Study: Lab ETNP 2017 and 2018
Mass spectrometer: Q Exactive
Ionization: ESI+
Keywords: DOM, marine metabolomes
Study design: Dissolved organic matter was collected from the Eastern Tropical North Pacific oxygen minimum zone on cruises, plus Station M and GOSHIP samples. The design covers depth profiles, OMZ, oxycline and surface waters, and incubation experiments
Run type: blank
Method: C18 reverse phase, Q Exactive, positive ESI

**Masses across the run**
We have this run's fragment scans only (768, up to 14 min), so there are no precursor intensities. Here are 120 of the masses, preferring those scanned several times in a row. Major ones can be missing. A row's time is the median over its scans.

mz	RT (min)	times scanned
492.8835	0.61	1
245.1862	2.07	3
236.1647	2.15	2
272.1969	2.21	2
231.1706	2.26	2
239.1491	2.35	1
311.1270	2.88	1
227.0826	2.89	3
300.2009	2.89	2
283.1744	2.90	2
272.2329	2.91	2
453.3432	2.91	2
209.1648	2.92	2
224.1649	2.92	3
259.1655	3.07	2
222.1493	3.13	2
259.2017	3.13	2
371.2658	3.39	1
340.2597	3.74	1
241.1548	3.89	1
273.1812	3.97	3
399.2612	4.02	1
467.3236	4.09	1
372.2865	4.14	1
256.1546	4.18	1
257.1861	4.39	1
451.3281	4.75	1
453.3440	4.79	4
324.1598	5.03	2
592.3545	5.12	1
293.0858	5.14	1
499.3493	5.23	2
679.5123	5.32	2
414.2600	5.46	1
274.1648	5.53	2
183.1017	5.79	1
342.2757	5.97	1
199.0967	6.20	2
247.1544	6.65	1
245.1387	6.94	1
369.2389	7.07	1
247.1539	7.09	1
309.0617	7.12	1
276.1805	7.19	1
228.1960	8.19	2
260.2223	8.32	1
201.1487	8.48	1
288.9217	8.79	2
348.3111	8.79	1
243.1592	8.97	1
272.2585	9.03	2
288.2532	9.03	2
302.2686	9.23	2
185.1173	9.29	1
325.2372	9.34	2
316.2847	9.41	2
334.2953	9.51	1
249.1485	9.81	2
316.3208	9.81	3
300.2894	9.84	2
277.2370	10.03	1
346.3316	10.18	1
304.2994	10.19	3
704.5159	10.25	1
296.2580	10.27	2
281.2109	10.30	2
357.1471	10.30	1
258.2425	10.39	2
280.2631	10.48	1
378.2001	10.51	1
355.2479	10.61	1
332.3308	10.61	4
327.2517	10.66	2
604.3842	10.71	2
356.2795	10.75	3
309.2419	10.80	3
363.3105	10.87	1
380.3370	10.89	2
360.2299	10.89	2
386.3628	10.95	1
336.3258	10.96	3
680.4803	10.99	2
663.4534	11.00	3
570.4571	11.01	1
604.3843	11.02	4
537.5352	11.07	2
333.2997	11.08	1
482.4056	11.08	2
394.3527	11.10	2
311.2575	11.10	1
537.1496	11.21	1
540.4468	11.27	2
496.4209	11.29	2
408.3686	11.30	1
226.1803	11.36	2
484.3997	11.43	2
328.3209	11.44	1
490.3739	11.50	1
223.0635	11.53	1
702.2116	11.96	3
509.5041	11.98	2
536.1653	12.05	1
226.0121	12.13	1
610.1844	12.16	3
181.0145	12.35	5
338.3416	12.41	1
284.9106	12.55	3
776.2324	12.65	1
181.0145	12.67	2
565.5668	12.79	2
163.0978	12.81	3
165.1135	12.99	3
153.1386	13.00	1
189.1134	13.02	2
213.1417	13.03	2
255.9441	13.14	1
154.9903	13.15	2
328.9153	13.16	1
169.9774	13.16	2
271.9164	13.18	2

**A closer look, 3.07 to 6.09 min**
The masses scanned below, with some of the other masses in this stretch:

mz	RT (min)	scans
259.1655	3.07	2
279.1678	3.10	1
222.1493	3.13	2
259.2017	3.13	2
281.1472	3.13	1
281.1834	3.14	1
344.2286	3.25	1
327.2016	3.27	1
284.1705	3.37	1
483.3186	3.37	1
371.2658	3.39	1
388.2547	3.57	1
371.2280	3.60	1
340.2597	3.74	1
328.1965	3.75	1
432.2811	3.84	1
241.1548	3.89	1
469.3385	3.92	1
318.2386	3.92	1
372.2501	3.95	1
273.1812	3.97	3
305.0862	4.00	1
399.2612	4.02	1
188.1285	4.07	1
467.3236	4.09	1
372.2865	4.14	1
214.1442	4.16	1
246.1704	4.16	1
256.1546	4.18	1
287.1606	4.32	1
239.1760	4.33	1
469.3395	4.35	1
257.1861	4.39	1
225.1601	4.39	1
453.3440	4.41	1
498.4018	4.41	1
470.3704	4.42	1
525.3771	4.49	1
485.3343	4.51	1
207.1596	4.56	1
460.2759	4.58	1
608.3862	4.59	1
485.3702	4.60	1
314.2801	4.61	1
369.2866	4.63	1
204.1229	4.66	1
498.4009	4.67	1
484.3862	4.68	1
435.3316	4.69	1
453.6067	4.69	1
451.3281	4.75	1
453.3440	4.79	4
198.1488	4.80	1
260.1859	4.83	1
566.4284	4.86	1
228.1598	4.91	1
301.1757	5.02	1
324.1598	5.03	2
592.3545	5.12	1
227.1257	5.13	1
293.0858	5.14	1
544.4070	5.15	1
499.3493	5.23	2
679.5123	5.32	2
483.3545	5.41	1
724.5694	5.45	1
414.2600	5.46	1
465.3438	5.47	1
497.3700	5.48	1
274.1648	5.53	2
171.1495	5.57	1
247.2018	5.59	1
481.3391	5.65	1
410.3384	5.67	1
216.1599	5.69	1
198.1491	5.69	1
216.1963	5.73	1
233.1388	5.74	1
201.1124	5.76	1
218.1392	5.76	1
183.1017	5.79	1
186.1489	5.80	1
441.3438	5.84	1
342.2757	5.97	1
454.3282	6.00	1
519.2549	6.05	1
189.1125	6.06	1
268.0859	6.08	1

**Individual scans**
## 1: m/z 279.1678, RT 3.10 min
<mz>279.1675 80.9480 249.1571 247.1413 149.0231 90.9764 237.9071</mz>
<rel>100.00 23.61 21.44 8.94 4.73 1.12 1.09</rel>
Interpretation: Precursor loses CH2O to 249.1571, CH4O to 247.1413.

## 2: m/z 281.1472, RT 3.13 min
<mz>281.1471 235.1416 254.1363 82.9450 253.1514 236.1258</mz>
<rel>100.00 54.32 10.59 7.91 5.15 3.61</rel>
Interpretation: Tentative composition C12H22N2NaO4+.

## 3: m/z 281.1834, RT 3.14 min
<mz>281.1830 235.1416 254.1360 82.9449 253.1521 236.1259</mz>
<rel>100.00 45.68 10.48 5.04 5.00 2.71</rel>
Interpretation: Tentative composition C13H26N2NaO3+.

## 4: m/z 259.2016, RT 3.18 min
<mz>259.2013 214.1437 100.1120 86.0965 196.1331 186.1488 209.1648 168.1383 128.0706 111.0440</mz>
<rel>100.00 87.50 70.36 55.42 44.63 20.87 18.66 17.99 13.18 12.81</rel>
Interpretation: Fragment formulas: 214.1437 C11H20NO3+, 100.1120 C6H14N+, 86.0965 C5H12N+. [M+H]+ of C13H26N2O3; a weak lead is 7-(6-aminohexylamino)-7-oxoheptanoic acid, NCCCCCCNC(=O)CCCCCC(=O)O or something close to it. Likely class: Fatty Acyls.
Possible structures for C13H26N2O3 [M+H]+ (probability): 7-(6-aminohexylamino)-7-oxoheptanoic acid, NCCCCCCNC(=O)CCCCCC(=O)O (0.22); none of these (0.78)

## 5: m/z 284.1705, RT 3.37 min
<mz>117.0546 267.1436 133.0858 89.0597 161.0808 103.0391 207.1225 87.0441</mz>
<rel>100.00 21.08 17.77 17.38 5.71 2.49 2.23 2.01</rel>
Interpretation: Assigned product ions: 267.1436 C11H23O7+, 133.0858 C6H13O3+, 117.0546 C5H9O3+. Tentatively COC(=O)COCCOCCOCCOCCO (C11H22O7, [M+NH4]+). Likely class: Carboxylic acids and derivatives.
Possible structures for C11H22O7 [M+NH4]+ (probability): COC(=O)COCCOCCOCCOCCO (0.69); none of these (0.31)

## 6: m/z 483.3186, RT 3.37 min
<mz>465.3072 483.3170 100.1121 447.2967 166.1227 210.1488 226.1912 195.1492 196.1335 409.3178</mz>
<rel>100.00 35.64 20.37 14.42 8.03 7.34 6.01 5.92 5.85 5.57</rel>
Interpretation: Tentative composition C24H43N4O6+.

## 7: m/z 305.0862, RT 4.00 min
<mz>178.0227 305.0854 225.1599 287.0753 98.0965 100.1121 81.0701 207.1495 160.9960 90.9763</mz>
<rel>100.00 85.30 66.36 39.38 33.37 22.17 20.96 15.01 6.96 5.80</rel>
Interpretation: C12H22BrN2O2+; most likely C12H21BrN2O2 as [M+H]+. No structure assigned.
Possible structures for C12H21BrN2O2 [M+H]+ (probability): 1-[2-(bromomethyl)butyl]-4-propylpiperazine-2,5-dione, CCCN1CC(=O)N(CC(CC)CBr)CC1=O (0.12); 1-(3-bromo-2,2-dimethylpropyl)-4-propylpiperazine-2,5-dione, CCCN1CC(=O)N(CC(C)(C)CBr)CC1=O (0.07); 1-(5-bromopentyl)-4-propylpiperazine-2,5-dione, CCCN1CC(=O)N(CCCCCBr)CC1=O (0.05); none of these (0.76)

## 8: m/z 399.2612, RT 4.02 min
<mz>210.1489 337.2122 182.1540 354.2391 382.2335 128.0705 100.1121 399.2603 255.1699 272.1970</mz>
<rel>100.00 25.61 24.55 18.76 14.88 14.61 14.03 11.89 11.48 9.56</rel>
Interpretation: C19H35N4O5+; most likely C19H34N4O5 as [M+H]+. No structure assigned. Likely class: Carboxylic acids and derivatives.

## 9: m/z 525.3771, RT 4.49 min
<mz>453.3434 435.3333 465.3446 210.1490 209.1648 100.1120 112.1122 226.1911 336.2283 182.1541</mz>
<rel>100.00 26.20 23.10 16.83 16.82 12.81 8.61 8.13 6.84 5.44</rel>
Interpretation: Low-mass fragments fit 112.1122 C7H14N+, 100.1120 C6H14N+.

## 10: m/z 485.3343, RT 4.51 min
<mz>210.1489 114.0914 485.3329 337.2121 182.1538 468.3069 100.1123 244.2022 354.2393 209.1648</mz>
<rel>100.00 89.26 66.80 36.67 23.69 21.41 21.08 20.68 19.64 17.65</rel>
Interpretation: Assigned product ions: 468.3069 C24H42N3O6+, 337.2121 C18H29N2O4+, 210.1489 C12H20NO2+, 182.1538 C11H20NO+, 114.0914 C6H12NO+, 100.1123 C6H14N+. C24H45N4O6+; most likely C24H44N4O6 as [M+H]+. No structure assigned. Likely class: Fatty Acyls.

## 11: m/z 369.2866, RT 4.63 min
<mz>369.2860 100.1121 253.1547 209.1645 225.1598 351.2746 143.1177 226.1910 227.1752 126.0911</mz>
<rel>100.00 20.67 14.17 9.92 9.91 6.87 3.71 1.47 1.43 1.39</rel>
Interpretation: Tentative formulas, best first: C19H37N4O3+, score 0.86. Top candidate: [M+H]+ of C19H36N4O3. Under C19H37N4O3+: fragment formulas: 351.2746 C19H35N4O2+, 253.1547 C13H21N2O3+, 225.1598 C12H21N2O2+, 209.1645 C12H21N2O+, 143.1177 C7H15N2O+, 100.1121 C6H14N+.

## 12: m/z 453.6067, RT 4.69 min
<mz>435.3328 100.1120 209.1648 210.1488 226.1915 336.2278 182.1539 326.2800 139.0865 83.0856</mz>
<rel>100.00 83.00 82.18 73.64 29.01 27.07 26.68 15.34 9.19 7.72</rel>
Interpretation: Low-mass fragments fit 100.1120 C6H14N+, 83.0856 C6H11+.

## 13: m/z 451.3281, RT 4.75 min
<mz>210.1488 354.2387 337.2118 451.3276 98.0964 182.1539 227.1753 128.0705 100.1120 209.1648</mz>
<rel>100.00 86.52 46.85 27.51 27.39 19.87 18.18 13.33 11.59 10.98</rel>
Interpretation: Fragment formulas: 354.2387 C18H32N3O4+, 210.1488 C12H20NO2+. C24H43N4O4+; most likely C24H42N4O4 as [M+H]+. No structure assigned.
Possible structures for C24H42N4O4 [M+H]+ (probability): O=C1CCCCC(=O)NCCCCCCNC(=O)CCCCC(=O)NCCCCC=CN1 (in silico) (0.15); none of these (0.85)

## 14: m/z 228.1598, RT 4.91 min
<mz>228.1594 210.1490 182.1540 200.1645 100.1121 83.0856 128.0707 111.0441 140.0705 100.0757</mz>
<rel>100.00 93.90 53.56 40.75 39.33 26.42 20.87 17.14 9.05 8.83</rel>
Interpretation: Ion formula C12H22NO3+; adduct and structure open.

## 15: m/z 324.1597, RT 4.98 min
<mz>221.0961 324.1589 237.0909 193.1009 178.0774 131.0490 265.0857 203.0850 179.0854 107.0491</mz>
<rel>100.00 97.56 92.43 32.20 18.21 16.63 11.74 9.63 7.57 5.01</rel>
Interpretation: Assigned ions: 265.0857 C17H13O3+, 237.0909 C16H13O2+, 221.0961 C16H13O+, 203.0850 C16H11+, 193.1009 C15H13+, 131.0490 C9H7O+. Ion formula C20H22NO3+; adduct and structure open.

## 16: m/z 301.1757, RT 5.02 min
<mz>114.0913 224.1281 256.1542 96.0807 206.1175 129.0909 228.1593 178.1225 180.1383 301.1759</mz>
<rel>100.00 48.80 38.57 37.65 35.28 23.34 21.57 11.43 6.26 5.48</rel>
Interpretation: Ion formula C14H25N2O5+; adduct and structure open. Likely class: Fatty Acyls.

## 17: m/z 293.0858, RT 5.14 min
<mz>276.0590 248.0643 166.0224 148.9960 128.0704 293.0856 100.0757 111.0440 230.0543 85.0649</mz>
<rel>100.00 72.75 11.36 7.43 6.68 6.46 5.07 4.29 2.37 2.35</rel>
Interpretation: C11H22BrN2O2+; most likely C11H21BrN2O2 as [M+H]+. No structure assigned. Likely class: Fatty Acyls.
Possible structures for C11H21BrN2O2 [M+H]+ (probability): NC(=O)CCCCC(=O)NCCCCCBr (in silico) (0.16); none of these (0.84)

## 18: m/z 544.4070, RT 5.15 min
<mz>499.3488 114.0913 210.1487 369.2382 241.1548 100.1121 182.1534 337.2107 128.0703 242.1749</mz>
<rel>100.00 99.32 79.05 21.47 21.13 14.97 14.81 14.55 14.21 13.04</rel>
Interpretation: Peaks explained: 499.3488 C25H47N4O6+, 210.1487 C12H20NO2+, 114.0913 C6H12NO+. Tentative composition C27H54N5O6+.

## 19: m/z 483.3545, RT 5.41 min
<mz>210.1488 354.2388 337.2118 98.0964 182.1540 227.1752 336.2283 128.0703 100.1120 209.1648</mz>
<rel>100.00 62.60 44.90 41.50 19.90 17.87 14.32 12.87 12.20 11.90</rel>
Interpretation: Fragment formulas: 354.2388 C18H32N3O4+, 337.2118 C18H29N2O4+, 210.1488 C12H20NO2+, 98.0964 C6H12N+. C25H47N4O5+; most likely C25H46N4O5 as [M+H]+. No structure assigned.

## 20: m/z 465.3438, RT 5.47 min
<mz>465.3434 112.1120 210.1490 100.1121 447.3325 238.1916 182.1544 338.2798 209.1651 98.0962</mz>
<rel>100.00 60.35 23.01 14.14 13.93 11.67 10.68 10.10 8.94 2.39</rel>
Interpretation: Fragments: 210.1490 C12H20NO2+, 112.1120 C7H14N+, 100.1121 C6H14N+. Ion formula C25H45N4O4+; adduct and structure open.

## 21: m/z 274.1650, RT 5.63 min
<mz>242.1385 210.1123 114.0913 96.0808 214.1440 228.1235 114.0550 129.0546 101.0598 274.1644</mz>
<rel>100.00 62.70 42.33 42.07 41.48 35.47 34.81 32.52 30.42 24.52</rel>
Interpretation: C13H24NO5+; most likely C13H23NO5 as [M+H]+. No structure assigned.
Possible structures for C13H23NO5 [M+H]+ (probability): COC(=O)CCCCCNC(=O)CCCC(=O)OC (in silico) (0.11); 6-[(6-methoxy-6-oxohexyl)amino]-6-oxohexanoic acid, COC(=O)CCCCCNC(=O)CCCCC(=O)O (0.04); none of these (0.85)

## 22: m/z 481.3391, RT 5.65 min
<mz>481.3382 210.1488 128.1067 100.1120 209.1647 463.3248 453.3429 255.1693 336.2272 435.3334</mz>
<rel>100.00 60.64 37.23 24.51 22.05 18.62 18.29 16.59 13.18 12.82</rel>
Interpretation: Tentative formulas, best first: C25H45N4O5+, score 0.77. Top candidate: [M+H]+ of C25H44N4O5. Precursor loses CO to 453.3429, CH2O2 to 435.3334. Low-mass fragments fit 100.1120 C6H14N+.

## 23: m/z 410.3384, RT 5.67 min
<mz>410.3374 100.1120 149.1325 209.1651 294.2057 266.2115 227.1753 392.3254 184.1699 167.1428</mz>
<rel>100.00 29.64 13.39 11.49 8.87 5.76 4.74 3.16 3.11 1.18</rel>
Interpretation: Tentative composition C23H44N3O3+.

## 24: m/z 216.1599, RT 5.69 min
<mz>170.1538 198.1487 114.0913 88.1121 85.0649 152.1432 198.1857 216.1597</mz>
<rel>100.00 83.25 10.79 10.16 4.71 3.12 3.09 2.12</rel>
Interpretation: C11H22NO3+; most likely C11H21NO3 as [M+H]+. No structure assigned. Likely class: Fatty Acyls.
Possible structures for C11H21NO3 [M+H]+ (probability): 6-oxo-6-(pentylamino)hexanoic acid, CCCCCNC(=O)CCCCC(=O)O (0.39); 6-(3-methylbutylamino)-6-oxohexanoic acid, CC(C)CCNC(=O)CCCCC(=O)O (0.19); 6-(2-methylbutylamino)-6-oxohexanoic acid, CCC(C)CNC(=O)CCCCC(=O)O (0.09); none of these (0.33)

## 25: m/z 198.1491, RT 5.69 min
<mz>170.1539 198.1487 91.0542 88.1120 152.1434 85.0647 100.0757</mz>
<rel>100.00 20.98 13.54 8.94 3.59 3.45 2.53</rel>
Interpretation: Appears at about the same time as scan 24, and the two masses fit one molecule, C11H21NO3, as [M+H]+ there and [M+H-H2O]+ here. That would make the ion C11H20NO2+.

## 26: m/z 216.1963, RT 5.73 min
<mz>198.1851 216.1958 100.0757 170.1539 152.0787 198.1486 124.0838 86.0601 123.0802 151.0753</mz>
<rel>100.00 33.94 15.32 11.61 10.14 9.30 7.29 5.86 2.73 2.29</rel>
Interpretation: Fragment formulas: 198.1851 C12H24NO+, 170.1539 C10H20NO+, 100.0757 C5H10NO+, 86.0601 C4H8NO+. C12H26NO2+; most likely C12H25NO2 as [M+H]+. No structure assigned.

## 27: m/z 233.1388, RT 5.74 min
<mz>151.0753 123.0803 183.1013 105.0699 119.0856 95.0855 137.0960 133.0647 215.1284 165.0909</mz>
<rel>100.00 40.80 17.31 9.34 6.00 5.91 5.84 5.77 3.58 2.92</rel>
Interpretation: C11H21O5+; most likely C11H20O5 as [M+H]+. No structure assigned.

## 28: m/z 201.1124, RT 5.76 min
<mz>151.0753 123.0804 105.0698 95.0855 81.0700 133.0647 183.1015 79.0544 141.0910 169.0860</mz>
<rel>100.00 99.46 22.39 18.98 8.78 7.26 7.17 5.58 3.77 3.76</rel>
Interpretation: Peaks explained: 151.0753 C9H11O2+, 133.0647 C9H9O+, 123.0804 C8H11O+, 105.0698 C8H9+, 95.0855 C7H11+, 81.0700 C6H9+. Ion formula C10H17O4+; adduct and structure open.

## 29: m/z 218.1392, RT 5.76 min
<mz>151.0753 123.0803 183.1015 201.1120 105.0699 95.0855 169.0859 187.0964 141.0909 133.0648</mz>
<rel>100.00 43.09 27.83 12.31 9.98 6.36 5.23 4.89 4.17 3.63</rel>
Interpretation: Ion formula C10H20NO4+; adduct and structure open.

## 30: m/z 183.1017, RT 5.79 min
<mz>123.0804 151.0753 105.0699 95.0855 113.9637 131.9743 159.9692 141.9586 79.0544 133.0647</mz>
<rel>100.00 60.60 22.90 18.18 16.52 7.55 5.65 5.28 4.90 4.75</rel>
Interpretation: Ion formula C10H15O3+; adduct and structure open. May be an in-source fragment.

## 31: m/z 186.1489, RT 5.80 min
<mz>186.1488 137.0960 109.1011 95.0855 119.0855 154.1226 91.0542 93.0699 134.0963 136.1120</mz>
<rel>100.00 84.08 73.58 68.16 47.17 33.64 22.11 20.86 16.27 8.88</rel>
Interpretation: Ion formula C10H20NO2+; adduct and structure open.

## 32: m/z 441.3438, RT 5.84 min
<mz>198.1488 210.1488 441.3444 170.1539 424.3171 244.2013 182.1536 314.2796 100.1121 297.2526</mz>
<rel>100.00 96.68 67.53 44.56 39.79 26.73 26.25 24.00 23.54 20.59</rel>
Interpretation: Fragments: 424.3171 C23H42N3O4+, 210.1488 C12H20NO2+, 198.1488 C11H20NO2+, 170.1539 C10H20NO+. C23H45N4O4+; most likely C23H44N4O4 as [M+H]+. No structure assigned.

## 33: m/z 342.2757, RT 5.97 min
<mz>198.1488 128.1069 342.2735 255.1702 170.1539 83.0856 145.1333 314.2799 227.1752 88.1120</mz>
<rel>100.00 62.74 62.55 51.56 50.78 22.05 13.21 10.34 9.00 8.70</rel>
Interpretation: C18H36N3O3+; most likely C18H35N3O3 as [M+H]+. No structure assigned.

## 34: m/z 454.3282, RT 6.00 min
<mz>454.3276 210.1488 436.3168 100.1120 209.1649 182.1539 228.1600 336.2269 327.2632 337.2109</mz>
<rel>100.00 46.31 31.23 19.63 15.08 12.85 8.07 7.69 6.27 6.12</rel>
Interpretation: C24H44N3O5+; most likely C24H43N3O5 as [M+H]+. No structure assigned.

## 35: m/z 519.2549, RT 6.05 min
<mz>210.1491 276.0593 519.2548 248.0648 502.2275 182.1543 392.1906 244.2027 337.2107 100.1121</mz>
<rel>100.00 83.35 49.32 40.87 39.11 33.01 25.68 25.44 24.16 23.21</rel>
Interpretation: Tentative formulas, best first: C23H39N2O11+, score 0.79; C24H43N2O6S2+, score 0.14. Under C23H39N2O11+: fragments: 502.2275 C23H36NO11+, 210.1491 C12H20NO2+. Precursor loses NH3 to 502.2275.

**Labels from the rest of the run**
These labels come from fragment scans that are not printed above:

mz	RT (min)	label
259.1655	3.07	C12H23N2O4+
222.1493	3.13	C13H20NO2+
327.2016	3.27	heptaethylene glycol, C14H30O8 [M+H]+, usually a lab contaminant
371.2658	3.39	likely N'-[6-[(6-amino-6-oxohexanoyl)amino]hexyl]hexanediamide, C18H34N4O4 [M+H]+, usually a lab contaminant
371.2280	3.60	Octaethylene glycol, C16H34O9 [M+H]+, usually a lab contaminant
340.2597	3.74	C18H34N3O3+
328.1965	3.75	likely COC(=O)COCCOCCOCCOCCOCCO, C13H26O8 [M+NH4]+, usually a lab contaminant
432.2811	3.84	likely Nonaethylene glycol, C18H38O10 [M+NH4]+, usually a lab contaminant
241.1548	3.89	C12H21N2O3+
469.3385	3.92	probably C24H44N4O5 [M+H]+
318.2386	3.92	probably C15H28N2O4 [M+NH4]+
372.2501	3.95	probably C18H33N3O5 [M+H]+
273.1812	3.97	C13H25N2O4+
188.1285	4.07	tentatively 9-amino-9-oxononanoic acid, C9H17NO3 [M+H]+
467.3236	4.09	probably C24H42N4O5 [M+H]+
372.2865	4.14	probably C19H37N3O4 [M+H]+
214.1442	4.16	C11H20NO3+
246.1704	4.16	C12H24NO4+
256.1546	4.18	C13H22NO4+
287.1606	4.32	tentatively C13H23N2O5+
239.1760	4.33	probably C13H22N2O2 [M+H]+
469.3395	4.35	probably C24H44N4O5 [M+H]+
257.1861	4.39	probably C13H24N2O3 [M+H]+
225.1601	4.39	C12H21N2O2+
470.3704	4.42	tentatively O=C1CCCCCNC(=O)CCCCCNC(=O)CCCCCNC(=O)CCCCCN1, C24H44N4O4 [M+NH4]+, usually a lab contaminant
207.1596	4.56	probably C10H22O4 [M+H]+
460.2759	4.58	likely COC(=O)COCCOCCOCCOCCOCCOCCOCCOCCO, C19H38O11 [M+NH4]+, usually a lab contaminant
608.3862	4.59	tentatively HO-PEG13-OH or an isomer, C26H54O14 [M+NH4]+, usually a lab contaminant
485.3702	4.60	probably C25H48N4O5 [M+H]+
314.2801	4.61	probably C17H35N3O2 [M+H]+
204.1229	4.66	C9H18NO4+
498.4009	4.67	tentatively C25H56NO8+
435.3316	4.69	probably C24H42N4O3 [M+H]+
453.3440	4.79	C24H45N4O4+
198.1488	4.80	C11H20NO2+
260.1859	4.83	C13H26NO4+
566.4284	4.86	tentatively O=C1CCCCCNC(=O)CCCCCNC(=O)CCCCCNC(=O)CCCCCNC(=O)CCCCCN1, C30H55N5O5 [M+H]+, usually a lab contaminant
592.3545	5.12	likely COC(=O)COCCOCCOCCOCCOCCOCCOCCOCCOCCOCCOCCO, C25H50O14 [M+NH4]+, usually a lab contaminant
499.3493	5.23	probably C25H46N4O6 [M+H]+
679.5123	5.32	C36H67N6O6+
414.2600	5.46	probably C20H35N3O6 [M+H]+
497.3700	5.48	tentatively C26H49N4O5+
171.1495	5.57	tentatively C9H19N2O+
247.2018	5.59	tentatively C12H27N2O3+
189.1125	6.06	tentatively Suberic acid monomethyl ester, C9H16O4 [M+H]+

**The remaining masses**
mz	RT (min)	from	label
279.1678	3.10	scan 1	unknown
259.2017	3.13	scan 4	tentatively 7-(6-aminohexylamino)-7-oxoheptanoic acid or an isomer, C13H26N2O3 [M+H]+, usually a lab contaminant
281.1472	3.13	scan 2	tentatively C12H22N2NaO4+
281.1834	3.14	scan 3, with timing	probably [M+Na]+ of the molecule that gives 259.2017 (tentatively 7-(6-aminohexylamino)-7-oxoheptanoic acid or an isomer), usually a lab contaminant
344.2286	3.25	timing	probably [M+NH4]+ of the molecule that gives 327.2016 (heptaethylene glycol), usually a lab contaminant
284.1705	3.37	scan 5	tentatively COC(=O)COCCOCCOCCOCCO, C11H22O7 [M+NH4]+, usually a lab contaminant
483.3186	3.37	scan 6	tentatively C24H43N4O6+
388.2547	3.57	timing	probably [M+NH4]+ of the molecule that gives 371.2280 (Octaethylene glycol), usually a lab contaminant
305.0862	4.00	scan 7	probably C12H21BrN2O2 [M+H]+
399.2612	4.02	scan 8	probably C19H34N4O5 [M+H]+
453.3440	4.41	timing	probably [M+H]+ of the molecule that gives 470.3704 (tentatively O=C1CCCCCNC(=O)CCCCCNC(=O)CCCCCNC(=O)CCCCCN1), usually a lab contaminant
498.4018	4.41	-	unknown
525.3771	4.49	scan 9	unknown
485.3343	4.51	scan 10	probably C24H44N4O6 [M+H]+
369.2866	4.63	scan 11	unknown
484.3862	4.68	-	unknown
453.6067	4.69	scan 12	unknown
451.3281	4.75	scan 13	probably C24H42N4O4 [M+H]+
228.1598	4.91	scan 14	C12H22NO3+
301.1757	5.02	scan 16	C14H25N2O5+
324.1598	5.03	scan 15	C20H22NO3+
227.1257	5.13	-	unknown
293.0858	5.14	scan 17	probably C11H21BrN2O2 [M+H]+
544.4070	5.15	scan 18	tentatively C27H54N5O6+
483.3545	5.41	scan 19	probably C25H46N4O5 [M+H]+
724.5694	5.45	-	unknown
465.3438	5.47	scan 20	C25H45N4O4+
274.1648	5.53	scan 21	probably C13H23NO5 [M+H]+
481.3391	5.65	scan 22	unknown
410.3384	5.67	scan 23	tentatively C23H44N3O3+
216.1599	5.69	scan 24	probably C11H21NO3 [M+H]+
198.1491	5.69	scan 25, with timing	probably [M+H-H2O]+ of the molecule that gives 216.1599 (C11H21NO3)
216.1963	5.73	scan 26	probably C12H25NO2 [M+H]+
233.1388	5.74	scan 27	probably C11H20O5 [M+H]+
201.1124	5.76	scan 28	C10H17O4+
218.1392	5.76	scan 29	C10H20NO4+
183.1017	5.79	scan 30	C10H15O3+
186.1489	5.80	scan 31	C10H20NO2+
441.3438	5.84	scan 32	probably C23H44N4O4 [M+H]+
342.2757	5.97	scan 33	probably C18H35N3O3 [M+H]+
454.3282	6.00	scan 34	probably C24H43N3O5 [M+H]+
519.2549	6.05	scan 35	unknown
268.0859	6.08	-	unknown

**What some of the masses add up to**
- At 3.13 min, 2 masses probably come from one molecule, tentatively 7-(6-aminohexylamino)-7-oxoheptanoic acid or an isomer (C13H26N2O3), usually a lab contaminant: 259.2017 [M+H]+ and 281.1834 [M+Na]+.
- At 3.27 min, 2 masses probably come from one molecule, heptaethylene glycol (C14H30O8), usually a lab contaminant: 327.2016 [M+H]+ and 344.2286 [M+NH4]+.
- At 3.60 min, 2 masses probably come from one molecule, Octaethylene glycol (C16H34O9), usually a lab contaminant: 371.2280 [M+H]+ and 388.2547 [M+NH4]+.
- At 4.42 min, 2 masses probably come from one molecule, tentatively O=C1CCCCCNC(=O)CCCCCNC(=O)CCCCCNC(=O)CCCCCN1 (C24H44N4O4), usually a lab contaminant: 470.3704 [M+NH4]+ and 453.3440 [M+H]+.
- At 5.69 min, 2 masses probably come from one molecule, C11H21NO3: 216.1599 [M+H]+ and 198.1491 [M+H-H2O]+.